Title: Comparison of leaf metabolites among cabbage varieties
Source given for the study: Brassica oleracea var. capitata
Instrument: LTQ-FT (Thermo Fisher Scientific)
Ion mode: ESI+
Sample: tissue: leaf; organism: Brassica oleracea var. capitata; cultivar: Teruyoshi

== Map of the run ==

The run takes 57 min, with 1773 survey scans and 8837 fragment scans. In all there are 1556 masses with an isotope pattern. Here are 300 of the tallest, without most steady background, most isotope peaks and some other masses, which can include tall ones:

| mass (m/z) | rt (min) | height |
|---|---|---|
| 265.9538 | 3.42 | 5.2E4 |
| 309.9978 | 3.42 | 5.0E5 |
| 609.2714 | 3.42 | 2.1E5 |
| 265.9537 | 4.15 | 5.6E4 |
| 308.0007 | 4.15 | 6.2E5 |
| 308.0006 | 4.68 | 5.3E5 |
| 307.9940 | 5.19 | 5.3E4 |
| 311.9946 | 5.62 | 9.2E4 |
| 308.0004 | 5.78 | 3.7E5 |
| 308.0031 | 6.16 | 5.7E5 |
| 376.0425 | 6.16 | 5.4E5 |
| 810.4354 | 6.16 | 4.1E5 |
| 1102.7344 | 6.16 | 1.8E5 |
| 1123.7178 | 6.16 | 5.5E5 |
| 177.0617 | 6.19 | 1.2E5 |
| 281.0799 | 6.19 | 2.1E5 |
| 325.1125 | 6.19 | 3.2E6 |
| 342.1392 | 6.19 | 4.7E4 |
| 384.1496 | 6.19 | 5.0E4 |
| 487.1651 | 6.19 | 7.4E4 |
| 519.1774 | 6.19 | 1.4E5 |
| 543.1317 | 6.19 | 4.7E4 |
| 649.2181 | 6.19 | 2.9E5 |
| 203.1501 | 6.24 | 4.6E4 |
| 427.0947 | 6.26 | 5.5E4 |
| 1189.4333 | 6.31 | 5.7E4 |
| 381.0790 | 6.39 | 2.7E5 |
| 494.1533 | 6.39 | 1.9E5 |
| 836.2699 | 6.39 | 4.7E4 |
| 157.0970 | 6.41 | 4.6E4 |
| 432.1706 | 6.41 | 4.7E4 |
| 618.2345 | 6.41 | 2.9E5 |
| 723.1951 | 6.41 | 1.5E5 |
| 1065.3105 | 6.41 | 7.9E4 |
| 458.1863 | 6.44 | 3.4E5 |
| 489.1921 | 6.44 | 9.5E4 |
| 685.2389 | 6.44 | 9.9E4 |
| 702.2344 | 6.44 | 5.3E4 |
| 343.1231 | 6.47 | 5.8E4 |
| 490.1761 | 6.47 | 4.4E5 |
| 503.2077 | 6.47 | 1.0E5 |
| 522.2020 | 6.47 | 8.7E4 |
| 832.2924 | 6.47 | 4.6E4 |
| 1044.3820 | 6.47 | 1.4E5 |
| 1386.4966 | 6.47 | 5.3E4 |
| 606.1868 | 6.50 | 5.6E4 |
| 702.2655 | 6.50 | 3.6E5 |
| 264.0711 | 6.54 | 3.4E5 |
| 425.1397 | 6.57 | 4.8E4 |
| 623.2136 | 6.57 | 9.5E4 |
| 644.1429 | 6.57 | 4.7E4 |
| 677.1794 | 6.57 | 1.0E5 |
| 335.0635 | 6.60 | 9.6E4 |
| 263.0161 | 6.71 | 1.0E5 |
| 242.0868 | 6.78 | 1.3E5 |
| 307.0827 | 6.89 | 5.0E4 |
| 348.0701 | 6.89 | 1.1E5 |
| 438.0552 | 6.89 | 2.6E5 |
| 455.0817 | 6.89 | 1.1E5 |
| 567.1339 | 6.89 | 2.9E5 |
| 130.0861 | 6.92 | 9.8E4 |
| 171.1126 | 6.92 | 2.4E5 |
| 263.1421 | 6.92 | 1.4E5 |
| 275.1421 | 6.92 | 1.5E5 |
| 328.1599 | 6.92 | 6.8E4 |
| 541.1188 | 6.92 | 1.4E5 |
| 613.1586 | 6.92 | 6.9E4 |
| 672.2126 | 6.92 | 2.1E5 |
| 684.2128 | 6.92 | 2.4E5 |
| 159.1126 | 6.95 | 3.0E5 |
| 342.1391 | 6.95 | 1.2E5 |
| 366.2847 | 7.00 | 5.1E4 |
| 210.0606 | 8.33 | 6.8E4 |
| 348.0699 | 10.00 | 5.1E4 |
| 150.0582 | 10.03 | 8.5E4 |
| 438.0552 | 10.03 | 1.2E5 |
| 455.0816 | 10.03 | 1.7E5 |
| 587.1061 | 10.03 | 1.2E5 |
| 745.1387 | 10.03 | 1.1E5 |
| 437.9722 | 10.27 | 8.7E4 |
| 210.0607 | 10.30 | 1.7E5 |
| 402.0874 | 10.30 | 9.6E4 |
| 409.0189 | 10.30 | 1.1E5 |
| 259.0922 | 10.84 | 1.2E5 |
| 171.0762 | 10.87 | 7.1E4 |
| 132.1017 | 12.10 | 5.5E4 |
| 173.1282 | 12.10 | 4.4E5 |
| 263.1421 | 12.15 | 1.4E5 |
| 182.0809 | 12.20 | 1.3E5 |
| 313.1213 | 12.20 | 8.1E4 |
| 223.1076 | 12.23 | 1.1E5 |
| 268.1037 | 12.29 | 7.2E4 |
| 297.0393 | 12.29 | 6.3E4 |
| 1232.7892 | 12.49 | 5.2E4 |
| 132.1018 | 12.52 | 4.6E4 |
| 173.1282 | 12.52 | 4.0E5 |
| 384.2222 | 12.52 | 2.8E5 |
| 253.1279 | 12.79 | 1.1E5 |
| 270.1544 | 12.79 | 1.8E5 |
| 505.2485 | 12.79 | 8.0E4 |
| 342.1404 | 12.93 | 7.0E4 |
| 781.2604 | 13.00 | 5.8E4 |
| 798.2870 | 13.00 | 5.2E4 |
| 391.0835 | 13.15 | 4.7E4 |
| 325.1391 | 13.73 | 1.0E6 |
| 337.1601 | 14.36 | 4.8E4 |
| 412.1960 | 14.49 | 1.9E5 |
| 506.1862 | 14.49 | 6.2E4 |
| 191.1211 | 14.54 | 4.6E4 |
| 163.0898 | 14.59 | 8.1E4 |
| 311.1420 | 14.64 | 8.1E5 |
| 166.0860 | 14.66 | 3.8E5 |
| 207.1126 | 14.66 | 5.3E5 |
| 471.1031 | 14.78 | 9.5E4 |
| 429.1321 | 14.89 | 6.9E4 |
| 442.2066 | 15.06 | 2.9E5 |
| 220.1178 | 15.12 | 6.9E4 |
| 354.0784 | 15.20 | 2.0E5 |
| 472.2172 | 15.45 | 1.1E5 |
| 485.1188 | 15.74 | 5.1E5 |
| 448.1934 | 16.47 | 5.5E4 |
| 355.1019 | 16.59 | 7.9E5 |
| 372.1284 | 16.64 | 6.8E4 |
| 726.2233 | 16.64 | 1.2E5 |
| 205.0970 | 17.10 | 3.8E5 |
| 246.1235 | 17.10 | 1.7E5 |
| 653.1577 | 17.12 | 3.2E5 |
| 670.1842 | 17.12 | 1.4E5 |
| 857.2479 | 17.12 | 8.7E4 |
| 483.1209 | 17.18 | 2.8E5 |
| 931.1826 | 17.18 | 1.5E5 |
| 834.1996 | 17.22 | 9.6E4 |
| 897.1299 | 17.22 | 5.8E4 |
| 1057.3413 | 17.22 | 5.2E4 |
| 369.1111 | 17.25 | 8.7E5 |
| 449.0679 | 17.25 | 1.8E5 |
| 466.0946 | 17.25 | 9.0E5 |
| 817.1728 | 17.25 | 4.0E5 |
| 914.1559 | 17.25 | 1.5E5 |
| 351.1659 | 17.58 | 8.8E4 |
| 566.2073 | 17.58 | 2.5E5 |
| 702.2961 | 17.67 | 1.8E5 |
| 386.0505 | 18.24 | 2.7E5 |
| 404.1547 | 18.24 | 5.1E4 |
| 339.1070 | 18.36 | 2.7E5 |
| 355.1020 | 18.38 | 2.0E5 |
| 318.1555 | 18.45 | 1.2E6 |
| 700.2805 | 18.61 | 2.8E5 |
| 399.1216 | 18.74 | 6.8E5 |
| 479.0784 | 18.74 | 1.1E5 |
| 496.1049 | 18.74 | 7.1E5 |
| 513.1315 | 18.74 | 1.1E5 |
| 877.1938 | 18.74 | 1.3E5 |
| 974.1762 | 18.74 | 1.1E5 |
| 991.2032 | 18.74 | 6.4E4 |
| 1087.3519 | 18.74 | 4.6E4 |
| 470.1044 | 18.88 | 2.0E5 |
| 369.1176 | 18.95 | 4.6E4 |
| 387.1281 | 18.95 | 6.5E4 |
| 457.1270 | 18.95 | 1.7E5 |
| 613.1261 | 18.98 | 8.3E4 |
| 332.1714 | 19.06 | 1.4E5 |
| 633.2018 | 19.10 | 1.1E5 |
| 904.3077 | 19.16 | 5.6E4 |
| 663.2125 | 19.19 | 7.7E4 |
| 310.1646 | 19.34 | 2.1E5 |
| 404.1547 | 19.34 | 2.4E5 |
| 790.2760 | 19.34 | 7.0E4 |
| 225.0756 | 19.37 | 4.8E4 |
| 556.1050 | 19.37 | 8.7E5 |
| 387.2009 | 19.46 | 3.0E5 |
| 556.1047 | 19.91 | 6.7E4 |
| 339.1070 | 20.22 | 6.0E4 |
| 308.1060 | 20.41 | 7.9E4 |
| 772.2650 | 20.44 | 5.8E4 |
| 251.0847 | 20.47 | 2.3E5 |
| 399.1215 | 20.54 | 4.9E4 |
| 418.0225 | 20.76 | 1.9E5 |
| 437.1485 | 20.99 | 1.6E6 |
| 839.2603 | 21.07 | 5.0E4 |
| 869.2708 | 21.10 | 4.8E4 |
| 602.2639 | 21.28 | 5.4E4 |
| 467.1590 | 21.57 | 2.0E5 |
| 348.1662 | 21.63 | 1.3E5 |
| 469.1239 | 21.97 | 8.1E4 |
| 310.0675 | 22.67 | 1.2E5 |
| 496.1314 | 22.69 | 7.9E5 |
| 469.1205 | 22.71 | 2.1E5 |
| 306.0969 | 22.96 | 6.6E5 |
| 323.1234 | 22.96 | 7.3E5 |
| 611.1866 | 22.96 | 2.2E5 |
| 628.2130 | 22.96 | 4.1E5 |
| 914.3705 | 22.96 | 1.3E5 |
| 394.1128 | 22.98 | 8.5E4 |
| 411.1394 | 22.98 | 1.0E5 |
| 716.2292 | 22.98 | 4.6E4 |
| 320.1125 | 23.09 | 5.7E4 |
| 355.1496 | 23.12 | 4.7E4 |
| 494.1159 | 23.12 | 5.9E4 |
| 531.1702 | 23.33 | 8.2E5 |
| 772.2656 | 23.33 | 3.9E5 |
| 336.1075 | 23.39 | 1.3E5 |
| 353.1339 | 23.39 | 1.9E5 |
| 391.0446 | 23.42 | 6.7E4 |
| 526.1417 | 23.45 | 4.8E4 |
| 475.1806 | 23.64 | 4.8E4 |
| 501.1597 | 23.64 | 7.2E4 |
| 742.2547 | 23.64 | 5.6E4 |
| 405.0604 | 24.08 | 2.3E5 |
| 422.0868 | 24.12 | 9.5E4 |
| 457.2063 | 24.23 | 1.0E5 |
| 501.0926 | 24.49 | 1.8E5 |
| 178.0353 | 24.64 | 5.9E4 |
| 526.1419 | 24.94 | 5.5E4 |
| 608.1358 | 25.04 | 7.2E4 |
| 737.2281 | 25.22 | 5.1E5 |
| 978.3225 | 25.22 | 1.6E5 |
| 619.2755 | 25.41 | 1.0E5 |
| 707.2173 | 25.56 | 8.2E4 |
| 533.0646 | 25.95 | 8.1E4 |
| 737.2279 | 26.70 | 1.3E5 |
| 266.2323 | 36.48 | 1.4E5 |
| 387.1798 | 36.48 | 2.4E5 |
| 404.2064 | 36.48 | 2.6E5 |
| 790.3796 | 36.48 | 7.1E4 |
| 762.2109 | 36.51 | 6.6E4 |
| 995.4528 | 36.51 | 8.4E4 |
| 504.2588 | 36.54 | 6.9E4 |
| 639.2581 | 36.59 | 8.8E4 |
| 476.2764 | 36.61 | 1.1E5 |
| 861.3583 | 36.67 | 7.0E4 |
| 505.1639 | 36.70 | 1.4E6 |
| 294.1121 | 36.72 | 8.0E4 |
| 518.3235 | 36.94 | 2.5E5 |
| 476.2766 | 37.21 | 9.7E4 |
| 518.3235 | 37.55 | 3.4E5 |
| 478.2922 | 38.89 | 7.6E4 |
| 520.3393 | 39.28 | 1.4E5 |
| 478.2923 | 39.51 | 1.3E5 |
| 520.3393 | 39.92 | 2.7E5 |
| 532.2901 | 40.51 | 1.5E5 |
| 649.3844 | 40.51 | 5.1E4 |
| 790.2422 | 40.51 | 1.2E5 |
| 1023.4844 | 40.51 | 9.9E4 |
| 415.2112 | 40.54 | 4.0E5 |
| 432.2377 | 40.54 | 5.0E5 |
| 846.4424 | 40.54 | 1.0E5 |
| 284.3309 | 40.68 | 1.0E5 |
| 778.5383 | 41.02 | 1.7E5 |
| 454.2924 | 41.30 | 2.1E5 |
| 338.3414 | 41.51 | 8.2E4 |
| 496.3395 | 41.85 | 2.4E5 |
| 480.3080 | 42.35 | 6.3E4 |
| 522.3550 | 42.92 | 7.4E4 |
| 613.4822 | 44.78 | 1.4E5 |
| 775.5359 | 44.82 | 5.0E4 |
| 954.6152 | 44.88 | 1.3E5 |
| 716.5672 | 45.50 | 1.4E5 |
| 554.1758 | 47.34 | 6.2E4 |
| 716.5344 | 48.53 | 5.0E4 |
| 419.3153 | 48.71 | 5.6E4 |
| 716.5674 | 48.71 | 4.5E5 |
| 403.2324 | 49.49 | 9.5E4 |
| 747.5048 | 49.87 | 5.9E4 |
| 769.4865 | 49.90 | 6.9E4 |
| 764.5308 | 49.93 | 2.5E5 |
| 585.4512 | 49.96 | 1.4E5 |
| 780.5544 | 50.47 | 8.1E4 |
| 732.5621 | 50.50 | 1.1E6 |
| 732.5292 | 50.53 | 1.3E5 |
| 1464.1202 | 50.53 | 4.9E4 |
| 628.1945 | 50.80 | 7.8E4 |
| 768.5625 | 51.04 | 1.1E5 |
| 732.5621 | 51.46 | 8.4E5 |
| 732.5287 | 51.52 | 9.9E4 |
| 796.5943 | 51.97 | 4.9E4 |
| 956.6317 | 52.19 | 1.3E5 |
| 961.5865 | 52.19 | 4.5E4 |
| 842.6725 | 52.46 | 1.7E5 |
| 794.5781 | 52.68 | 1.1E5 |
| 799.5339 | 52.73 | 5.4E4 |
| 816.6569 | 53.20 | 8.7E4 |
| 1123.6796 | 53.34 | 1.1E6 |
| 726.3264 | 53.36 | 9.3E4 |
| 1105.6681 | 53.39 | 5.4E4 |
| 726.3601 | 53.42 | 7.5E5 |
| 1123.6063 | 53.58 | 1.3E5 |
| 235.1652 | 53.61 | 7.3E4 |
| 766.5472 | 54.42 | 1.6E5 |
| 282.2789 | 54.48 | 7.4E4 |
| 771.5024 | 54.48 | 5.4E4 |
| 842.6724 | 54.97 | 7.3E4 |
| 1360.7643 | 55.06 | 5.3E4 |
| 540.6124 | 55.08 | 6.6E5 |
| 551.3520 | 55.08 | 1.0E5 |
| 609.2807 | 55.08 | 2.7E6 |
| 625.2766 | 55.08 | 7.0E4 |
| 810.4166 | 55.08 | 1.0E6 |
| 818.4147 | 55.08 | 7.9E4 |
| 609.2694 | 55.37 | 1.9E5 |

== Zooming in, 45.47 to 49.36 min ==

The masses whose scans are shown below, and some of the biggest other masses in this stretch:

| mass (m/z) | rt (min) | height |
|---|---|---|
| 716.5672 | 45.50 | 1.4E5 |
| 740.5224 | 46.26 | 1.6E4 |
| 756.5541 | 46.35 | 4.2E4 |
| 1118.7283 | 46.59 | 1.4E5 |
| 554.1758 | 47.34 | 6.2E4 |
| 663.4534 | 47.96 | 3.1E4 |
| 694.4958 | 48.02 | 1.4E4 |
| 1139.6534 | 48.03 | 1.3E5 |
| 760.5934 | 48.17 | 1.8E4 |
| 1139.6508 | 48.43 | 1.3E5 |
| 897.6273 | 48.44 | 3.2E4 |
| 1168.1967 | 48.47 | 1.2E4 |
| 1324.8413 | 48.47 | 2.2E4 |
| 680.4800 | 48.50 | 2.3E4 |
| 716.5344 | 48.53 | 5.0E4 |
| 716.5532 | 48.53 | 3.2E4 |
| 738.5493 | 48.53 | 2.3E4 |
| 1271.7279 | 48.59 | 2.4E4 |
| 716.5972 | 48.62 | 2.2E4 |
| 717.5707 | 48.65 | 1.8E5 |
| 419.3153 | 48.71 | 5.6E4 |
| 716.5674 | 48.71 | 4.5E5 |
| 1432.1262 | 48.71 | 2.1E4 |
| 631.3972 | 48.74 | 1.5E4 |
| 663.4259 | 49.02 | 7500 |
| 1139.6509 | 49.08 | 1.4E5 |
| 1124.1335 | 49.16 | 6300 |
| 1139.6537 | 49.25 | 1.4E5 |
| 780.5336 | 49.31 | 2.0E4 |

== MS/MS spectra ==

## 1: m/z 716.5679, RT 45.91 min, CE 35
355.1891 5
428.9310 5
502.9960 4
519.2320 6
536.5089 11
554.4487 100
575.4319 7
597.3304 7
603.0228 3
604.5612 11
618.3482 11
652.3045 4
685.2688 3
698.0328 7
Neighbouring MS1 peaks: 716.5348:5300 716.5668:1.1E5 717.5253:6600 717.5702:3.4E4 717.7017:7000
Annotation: Tentative composition C40H78NO9+.
Assigned peaks:
  604.5612 C39H74NO3+ (loss of CH4O6)
  536.5089 C34H66NO3+ (loss of C6H12O6)
  355.1891 C22H27O4+

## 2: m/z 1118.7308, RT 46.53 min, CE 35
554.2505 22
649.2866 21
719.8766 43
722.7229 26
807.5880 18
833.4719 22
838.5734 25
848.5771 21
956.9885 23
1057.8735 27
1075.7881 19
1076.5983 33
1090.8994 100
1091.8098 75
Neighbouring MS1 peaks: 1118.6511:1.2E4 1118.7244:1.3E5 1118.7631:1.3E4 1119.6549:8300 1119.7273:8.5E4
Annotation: Tentative composition C60H96N9O11+. Another ion of the same compound would help confirm this. Much of the strong signal is not assigned to this ion.

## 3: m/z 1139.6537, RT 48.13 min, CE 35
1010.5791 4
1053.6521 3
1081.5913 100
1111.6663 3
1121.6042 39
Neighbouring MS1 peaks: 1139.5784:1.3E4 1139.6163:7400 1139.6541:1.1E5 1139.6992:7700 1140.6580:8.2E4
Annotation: Tentatively Aureobasidin A, CCC(C)C1NC(=O)C2CCCN2C(=O)C(Cc2ccccc2)N(C)C(=O)C(Cc2ccccc2)NC(=O)C(C(C)C)N(C)C(=O)C(C(C)CC)OC(=O)C(C(C)(C)O)N(C)C(=O)C(CC(C)C)NC(=O)C(C(C)C)N(C)C1=O or a related isomer (C60H92N8O11, [M+K]+). Another ion of the same compound would help confirm this.
Assigned peaks:
  1081.5913 C58H86KN6O11+ (loss of C2H6N2)

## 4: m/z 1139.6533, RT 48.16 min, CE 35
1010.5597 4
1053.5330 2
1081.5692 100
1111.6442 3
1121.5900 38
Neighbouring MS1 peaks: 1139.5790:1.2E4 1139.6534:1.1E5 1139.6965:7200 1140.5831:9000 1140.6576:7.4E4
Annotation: Likely Aureobasidin A, CCC(C)C1NC(=O)C2CCCN2C(=O)C(Cc2ccccc2)N(C)C(=O)C(Cc2ccccc2)NC(=O)C(C(C)C)N(C)C(=O)C(C(C)CC)OC(=O)C(C(C)(C)O)N(C)C(=O)C(CC(C)C)NC(=O)C(C(C)C)N(C)C1=O or a close isomer (C60H92N8O11, [M+K]+). Another ion of the same compound would help confirm this.
Assigned peaks:
  1081.5692 C56H82KN8O11+ (loss of C4H10)

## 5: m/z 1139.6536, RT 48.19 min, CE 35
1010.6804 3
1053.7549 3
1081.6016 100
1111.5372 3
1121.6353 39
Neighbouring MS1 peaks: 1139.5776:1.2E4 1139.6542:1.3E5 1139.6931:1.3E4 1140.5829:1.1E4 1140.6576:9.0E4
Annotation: Tentatively Aureobasidin A, CCC(C)C1NC(=O)C2CCCN2C(=O)C(Cc2ccccc2)N(C)C(=O)C(Cc2ccccc2)NC(=O)C(C(C)C)N(C)C(=O)C(C(C)CC)OC(=O)C(C(C)(C)O)N(C)C(=O)C(CC(C)C)NC(=O)C(C(C)C)N(C)C1=O or a related isomer (C60H92N8O11, [M+K]+). Another ion of the same compound would help confirm this.
Assigned peaks:
  1121.6353 C60H90KN8O10+ (loss of H2O)

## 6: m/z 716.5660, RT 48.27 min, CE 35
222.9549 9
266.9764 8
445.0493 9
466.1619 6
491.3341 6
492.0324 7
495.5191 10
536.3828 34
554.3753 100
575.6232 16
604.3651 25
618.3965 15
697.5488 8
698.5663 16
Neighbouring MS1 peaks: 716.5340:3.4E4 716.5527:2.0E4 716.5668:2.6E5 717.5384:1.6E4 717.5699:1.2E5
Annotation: Tentative composition C40H78NO9+. This scan alone may not settle the call. Much of the strong signal is not assigned to this ion.

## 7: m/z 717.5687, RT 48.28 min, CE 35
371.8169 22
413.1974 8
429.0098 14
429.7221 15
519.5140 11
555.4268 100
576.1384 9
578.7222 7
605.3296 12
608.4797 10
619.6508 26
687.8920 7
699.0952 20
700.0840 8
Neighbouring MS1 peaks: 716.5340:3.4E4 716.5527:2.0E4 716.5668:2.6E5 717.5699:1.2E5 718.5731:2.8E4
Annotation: Tentative composition C40H78NO9+. What was isolated is the M+1 isotope of that ion.

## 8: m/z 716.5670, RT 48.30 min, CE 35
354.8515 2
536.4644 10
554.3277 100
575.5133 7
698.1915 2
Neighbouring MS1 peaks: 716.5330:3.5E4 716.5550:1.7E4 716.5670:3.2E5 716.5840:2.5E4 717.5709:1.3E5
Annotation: Tentative composition C40H78NO9+. This scan alone may not settle the call. Much of the strong signal is not assigned to this ion.

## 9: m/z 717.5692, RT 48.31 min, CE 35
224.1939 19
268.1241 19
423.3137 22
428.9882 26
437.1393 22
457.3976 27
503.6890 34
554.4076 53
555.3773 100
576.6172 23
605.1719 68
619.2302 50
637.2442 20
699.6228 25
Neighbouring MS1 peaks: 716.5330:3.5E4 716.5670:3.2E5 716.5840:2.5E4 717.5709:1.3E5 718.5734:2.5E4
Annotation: Tentative composition C40H78NO9+. What was isolated is the M+1 isotope of that ion.

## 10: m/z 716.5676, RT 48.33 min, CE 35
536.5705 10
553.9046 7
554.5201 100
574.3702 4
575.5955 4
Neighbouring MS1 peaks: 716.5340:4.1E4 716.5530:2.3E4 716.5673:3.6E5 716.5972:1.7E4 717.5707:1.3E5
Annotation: Tentative composition C40H78NO9+. This scan alone may not settle the call.

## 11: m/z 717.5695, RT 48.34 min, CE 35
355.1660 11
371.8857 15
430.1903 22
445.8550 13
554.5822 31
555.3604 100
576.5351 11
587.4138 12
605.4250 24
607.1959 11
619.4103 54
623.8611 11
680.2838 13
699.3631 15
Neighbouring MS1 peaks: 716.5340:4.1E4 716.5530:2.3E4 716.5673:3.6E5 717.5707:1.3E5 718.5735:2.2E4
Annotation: Tentative composition C40H78NO9+. What was isolated is the M+1 isotope of that ion.

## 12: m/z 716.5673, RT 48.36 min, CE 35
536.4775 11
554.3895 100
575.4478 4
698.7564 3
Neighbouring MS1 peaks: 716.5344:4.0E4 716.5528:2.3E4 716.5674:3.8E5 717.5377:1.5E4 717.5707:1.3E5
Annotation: Tentative composition C40H78NO9+. This scan alone may not settle the call. Much of the strong signal is not assigned to this ion.

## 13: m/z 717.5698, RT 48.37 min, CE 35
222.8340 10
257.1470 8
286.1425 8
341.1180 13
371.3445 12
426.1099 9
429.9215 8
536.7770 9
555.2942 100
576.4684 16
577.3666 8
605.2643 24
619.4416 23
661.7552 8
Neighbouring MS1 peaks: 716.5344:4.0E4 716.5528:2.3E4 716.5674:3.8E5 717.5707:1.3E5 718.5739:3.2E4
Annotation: Tentative composition C40H78NO9+. What was isolated is the M+1 isotope of that ion.

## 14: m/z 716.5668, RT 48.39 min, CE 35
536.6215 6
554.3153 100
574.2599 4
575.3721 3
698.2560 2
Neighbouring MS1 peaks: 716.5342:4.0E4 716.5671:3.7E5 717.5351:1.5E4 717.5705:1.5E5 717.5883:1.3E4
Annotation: Tentative composition C40H78NO9+. This scan alone may not settle the call. Much of the strong signal is not assigned to this ion.

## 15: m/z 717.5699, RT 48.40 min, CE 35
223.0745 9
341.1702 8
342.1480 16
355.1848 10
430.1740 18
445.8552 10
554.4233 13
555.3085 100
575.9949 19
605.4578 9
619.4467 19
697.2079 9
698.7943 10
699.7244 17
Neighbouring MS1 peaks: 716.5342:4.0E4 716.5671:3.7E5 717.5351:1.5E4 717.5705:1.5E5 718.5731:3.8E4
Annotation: Tentative composition C40H78NO9+. What was isolated is the M+1 isotope of that ion.

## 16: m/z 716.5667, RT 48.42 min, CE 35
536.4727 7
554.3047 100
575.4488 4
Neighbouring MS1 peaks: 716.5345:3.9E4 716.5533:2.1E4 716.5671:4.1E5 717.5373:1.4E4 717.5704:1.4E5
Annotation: Tentative composition C40H78NO9+. This scan alone may not settle the call. Much of the strong signal is not assigned to this ion.

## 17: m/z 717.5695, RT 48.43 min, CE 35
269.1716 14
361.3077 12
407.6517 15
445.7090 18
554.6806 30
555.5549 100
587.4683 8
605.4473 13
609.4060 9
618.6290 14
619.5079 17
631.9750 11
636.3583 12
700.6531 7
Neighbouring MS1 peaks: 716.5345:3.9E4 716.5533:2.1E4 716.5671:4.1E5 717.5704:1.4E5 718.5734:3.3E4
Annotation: A weak lead: HexCer 34:1;O3, C40H77NO9, [M+H]+. What was isolated is the M+1 isotope of that ion.

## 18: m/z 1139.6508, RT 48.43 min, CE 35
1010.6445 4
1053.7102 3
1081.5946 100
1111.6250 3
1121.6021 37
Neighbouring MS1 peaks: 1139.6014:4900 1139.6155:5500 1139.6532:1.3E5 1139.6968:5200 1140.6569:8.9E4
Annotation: Likely Aureobasidin A, CCC(C)C1NC(=O)C2CCCN2C(=O)C(Cc2ccccc2)N(C)C(=O)C(Cc2ccccc2)NC(=O)C(C(C)C)N(C)C(=O)C(C(C)CC)OC(=O)C(C(C)(C)O)N(C)C(=O)C(CC(C)C)NC(=O)C(C(C)C)N(C)C1=O or a close isomer (C60H92N8O11, [M+K]+). Another ion of the same compound would help confirm this.
Assigned peaks:
  1081.5946 C58H86KN6O11+ (loss of C2H6N2)

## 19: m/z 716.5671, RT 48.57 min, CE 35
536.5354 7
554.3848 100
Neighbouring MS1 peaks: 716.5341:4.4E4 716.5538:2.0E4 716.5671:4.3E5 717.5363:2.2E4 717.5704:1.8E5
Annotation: Tentative composition C40H78NO9+. This scan alone may not settle the call. Much of the strong signal is not assigned to this ion.

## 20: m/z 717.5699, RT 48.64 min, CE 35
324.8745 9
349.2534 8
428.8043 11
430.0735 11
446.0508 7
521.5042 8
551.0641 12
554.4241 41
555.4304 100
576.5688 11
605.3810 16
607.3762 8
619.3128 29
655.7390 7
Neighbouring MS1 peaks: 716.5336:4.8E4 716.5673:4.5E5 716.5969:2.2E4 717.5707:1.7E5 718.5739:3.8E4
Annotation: A weak lead: HexCer 34:1;O3, C40H77NO9, [M+H]+. What was isolated is the M+1 isotope of that ion.

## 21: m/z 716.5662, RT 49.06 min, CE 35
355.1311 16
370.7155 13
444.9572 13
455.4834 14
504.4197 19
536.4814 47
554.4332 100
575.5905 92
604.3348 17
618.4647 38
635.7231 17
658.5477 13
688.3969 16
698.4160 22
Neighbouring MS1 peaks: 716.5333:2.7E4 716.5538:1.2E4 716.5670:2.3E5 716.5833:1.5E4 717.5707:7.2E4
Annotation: Tentative composition C40H78NO9+. This scan alone may not settle the call. Much of the strong signal is not assigned to this ion.

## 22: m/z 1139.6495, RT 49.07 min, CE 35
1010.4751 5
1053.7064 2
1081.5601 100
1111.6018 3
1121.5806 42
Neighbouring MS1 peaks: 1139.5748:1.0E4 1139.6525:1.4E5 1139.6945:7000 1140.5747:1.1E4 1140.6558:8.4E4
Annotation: Tentative composition C60H92KN8O11+. Another ion of the same compound would help confirm this. Much of the strong signal is not assigned to this ion.

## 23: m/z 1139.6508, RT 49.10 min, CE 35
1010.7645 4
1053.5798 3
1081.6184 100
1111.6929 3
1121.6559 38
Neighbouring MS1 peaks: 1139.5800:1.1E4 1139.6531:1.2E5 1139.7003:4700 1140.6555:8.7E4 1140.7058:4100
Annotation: Tentative composition C60H92KN8O11+. Another ion of the same compound would help confirm this.

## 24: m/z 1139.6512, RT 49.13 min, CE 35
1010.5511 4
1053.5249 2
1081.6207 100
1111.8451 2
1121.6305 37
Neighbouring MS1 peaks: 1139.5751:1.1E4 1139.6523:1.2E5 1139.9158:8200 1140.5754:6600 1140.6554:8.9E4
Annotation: Tentative composition C60H92KN8O11+. Another ion of the same compound would help confirm this.

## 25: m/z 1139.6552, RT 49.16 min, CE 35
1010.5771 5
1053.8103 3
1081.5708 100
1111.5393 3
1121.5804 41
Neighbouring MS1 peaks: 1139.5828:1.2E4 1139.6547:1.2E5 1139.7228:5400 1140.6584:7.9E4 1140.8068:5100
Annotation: Likely Aureobasidin A, CCC(C)C1NC(=O)C2CCCN2C(=O)C(Cc2ccccc2)N(C)C(=O)C(Cc2ccccc2)NC(=O)C(C(C)C)N(C)C(=O)C(C(C)CC)OC(=O)C(C(C)(C)O)N(C)C(=O)C(CC(C)C)NC(=O)C(C(C)C)N(C)C1=O or a close isomer (C60H92N8O11, [M+K]+). Another ion of the same compound would help confirm this.
Assigned peaks:
  1081.5708 C56H82KN8O11+ (loss of C4H10)

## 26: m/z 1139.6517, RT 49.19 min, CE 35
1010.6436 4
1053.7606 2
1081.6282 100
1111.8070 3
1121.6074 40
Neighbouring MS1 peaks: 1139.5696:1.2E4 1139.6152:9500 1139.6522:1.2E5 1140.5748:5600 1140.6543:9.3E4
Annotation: Tentative composition C60H92KN8O11+. Another ion of the same compound would help confirm this.

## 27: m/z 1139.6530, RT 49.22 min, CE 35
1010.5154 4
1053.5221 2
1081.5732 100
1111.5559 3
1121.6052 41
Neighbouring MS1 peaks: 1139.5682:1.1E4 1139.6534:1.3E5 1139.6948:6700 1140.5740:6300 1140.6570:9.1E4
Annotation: Likely Aureobasidin A, CCC(C)C1NC(=O)C2CCCN2C(=O)C(Cc2ccccc2)N(C)C(=O)C(Cc2ccccc2)NC(=O)C(C(C)C)N(C)C(=O)C(C(C)CC)OC(=O)C(C(C)(C)O)N(C)C(=O)C(CC(C)C)NC(=O)C(C(C)C)N(C)C1=O or a close isomer (C60H92N8O11, [M+K]+). Another ion of the same compound would help confirm this.
Assigned peaks:
  1081.5732 C56H82KN8O11+ (loss of C4H10)

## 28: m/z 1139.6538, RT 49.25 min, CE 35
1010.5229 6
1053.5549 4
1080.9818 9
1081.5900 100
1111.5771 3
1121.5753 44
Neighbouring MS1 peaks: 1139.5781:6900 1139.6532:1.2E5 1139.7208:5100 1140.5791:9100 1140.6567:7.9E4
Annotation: Likely Aureobasidin A, CCC(C)C1NC(=O)C2CCCN2C(=O)C(Cc2ccccc2)N(C)C(=O)C(Cc2ccccc2)NC(=O)C(C(C)C)N(C)C(=O)C(C(C)CC)OC(=O)C(C(C)(C)O)N(C)C(=O)C(CC(C)C)NC(=O)C(C(C)C)N(C)C1=O or a close isomer (C60H92N8O11, [M+K]+). Another ion of the same compound would help confirm this.
Assigned peaks:
  1081.5900 C58H86KN6O11+ (loss of C2H6N2)
  1010.5229 C54H77KN5O11+ (loss of C6H15N3)

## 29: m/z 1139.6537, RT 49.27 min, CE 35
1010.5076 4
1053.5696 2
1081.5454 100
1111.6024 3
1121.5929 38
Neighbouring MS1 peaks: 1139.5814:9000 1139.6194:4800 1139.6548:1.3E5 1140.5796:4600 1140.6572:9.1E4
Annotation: Tentative composition C60H92KN8O11+. Another ion of the same compound would help confirm this. Much of the strong signal is not assigned to this ion.

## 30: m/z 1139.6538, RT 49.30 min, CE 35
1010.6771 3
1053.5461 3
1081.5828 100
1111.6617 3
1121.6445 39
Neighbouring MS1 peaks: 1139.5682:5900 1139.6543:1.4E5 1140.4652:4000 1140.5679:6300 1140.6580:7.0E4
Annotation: Likely Aureobasidin A, CCC(C)C1NC(=O)C2CCCN2C(=O)C(Cc2ccccc2)N(C)C(=O)C(Cc2ccccc2)NC(=O)C(C(C)C)N(C)C(=O)C(C(C)CC)OC(=O)C(C(C)(C)O)N(C)C(=O)C(CC(C)C)NC(=O)C(C(C)C)N(C)C1=O or a close isomer (C60H92N8O11, [M+K]+). Another ion of the same compound would help confirm this.
Assigned peaks:
  1121.6445 C60H90KN8O10+ (loss of H2O)

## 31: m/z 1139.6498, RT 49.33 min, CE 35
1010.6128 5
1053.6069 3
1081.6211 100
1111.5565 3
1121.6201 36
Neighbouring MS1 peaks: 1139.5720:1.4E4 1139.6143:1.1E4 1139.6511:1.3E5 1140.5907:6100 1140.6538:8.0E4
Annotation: Tentative composition C60H92KN8O11+. Another ion of the same compound would help confirm this.

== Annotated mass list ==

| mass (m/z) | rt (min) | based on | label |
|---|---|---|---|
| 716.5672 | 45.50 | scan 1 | tentatively C40H78NO9+ |
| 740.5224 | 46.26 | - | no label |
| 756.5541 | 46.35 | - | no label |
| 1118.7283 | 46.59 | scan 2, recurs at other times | tentatively C60H96N9O11+ (the spectrum may be mixed) (perhaps background, or a peak's tail) |
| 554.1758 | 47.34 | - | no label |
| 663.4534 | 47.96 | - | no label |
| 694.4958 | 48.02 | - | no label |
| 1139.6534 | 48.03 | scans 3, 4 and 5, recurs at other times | likely Aureobasidin A or an isomer, C60H92N8O11 [M+K]+ (perhaps background, or a peak's tail) |
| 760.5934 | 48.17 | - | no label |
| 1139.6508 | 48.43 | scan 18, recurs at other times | likely Aureobasidin A or an isomer, C60H92N8O11 [M+K]+ (perhaps background, or a peak's tail) |
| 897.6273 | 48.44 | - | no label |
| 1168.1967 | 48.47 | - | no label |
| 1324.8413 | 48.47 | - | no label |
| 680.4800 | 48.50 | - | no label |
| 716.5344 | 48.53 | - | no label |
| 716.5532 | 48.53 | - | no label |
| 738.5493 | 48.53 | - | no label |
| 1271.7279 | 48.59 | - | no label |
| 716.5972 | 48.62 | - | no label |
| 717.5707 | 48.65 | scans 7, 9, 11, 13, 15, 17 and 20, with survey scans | probably an isotope peak of 716.5674 |
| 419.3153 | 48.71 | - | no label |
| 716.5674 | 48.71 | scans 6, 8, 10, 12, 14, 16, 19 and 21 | tentatively C40H78NO9+ (the spectrum may be mixed) |
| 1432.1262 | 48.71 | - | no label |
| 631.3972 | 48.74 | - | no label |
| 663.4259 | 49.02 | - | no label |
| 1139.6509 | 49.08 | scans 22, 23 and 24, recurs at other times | tentatively C60H92KN8O11+ (the spectrum may be mixed) (perhaps background, or a peak's tail) |
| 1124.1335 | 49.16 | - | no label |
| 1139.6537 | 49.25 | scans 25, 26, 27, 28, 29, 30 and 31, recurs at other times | likely Aureobasidin A or an isomer, C60H92N8O11 [M+K]+ (perhaps background, or a peak's tail) |
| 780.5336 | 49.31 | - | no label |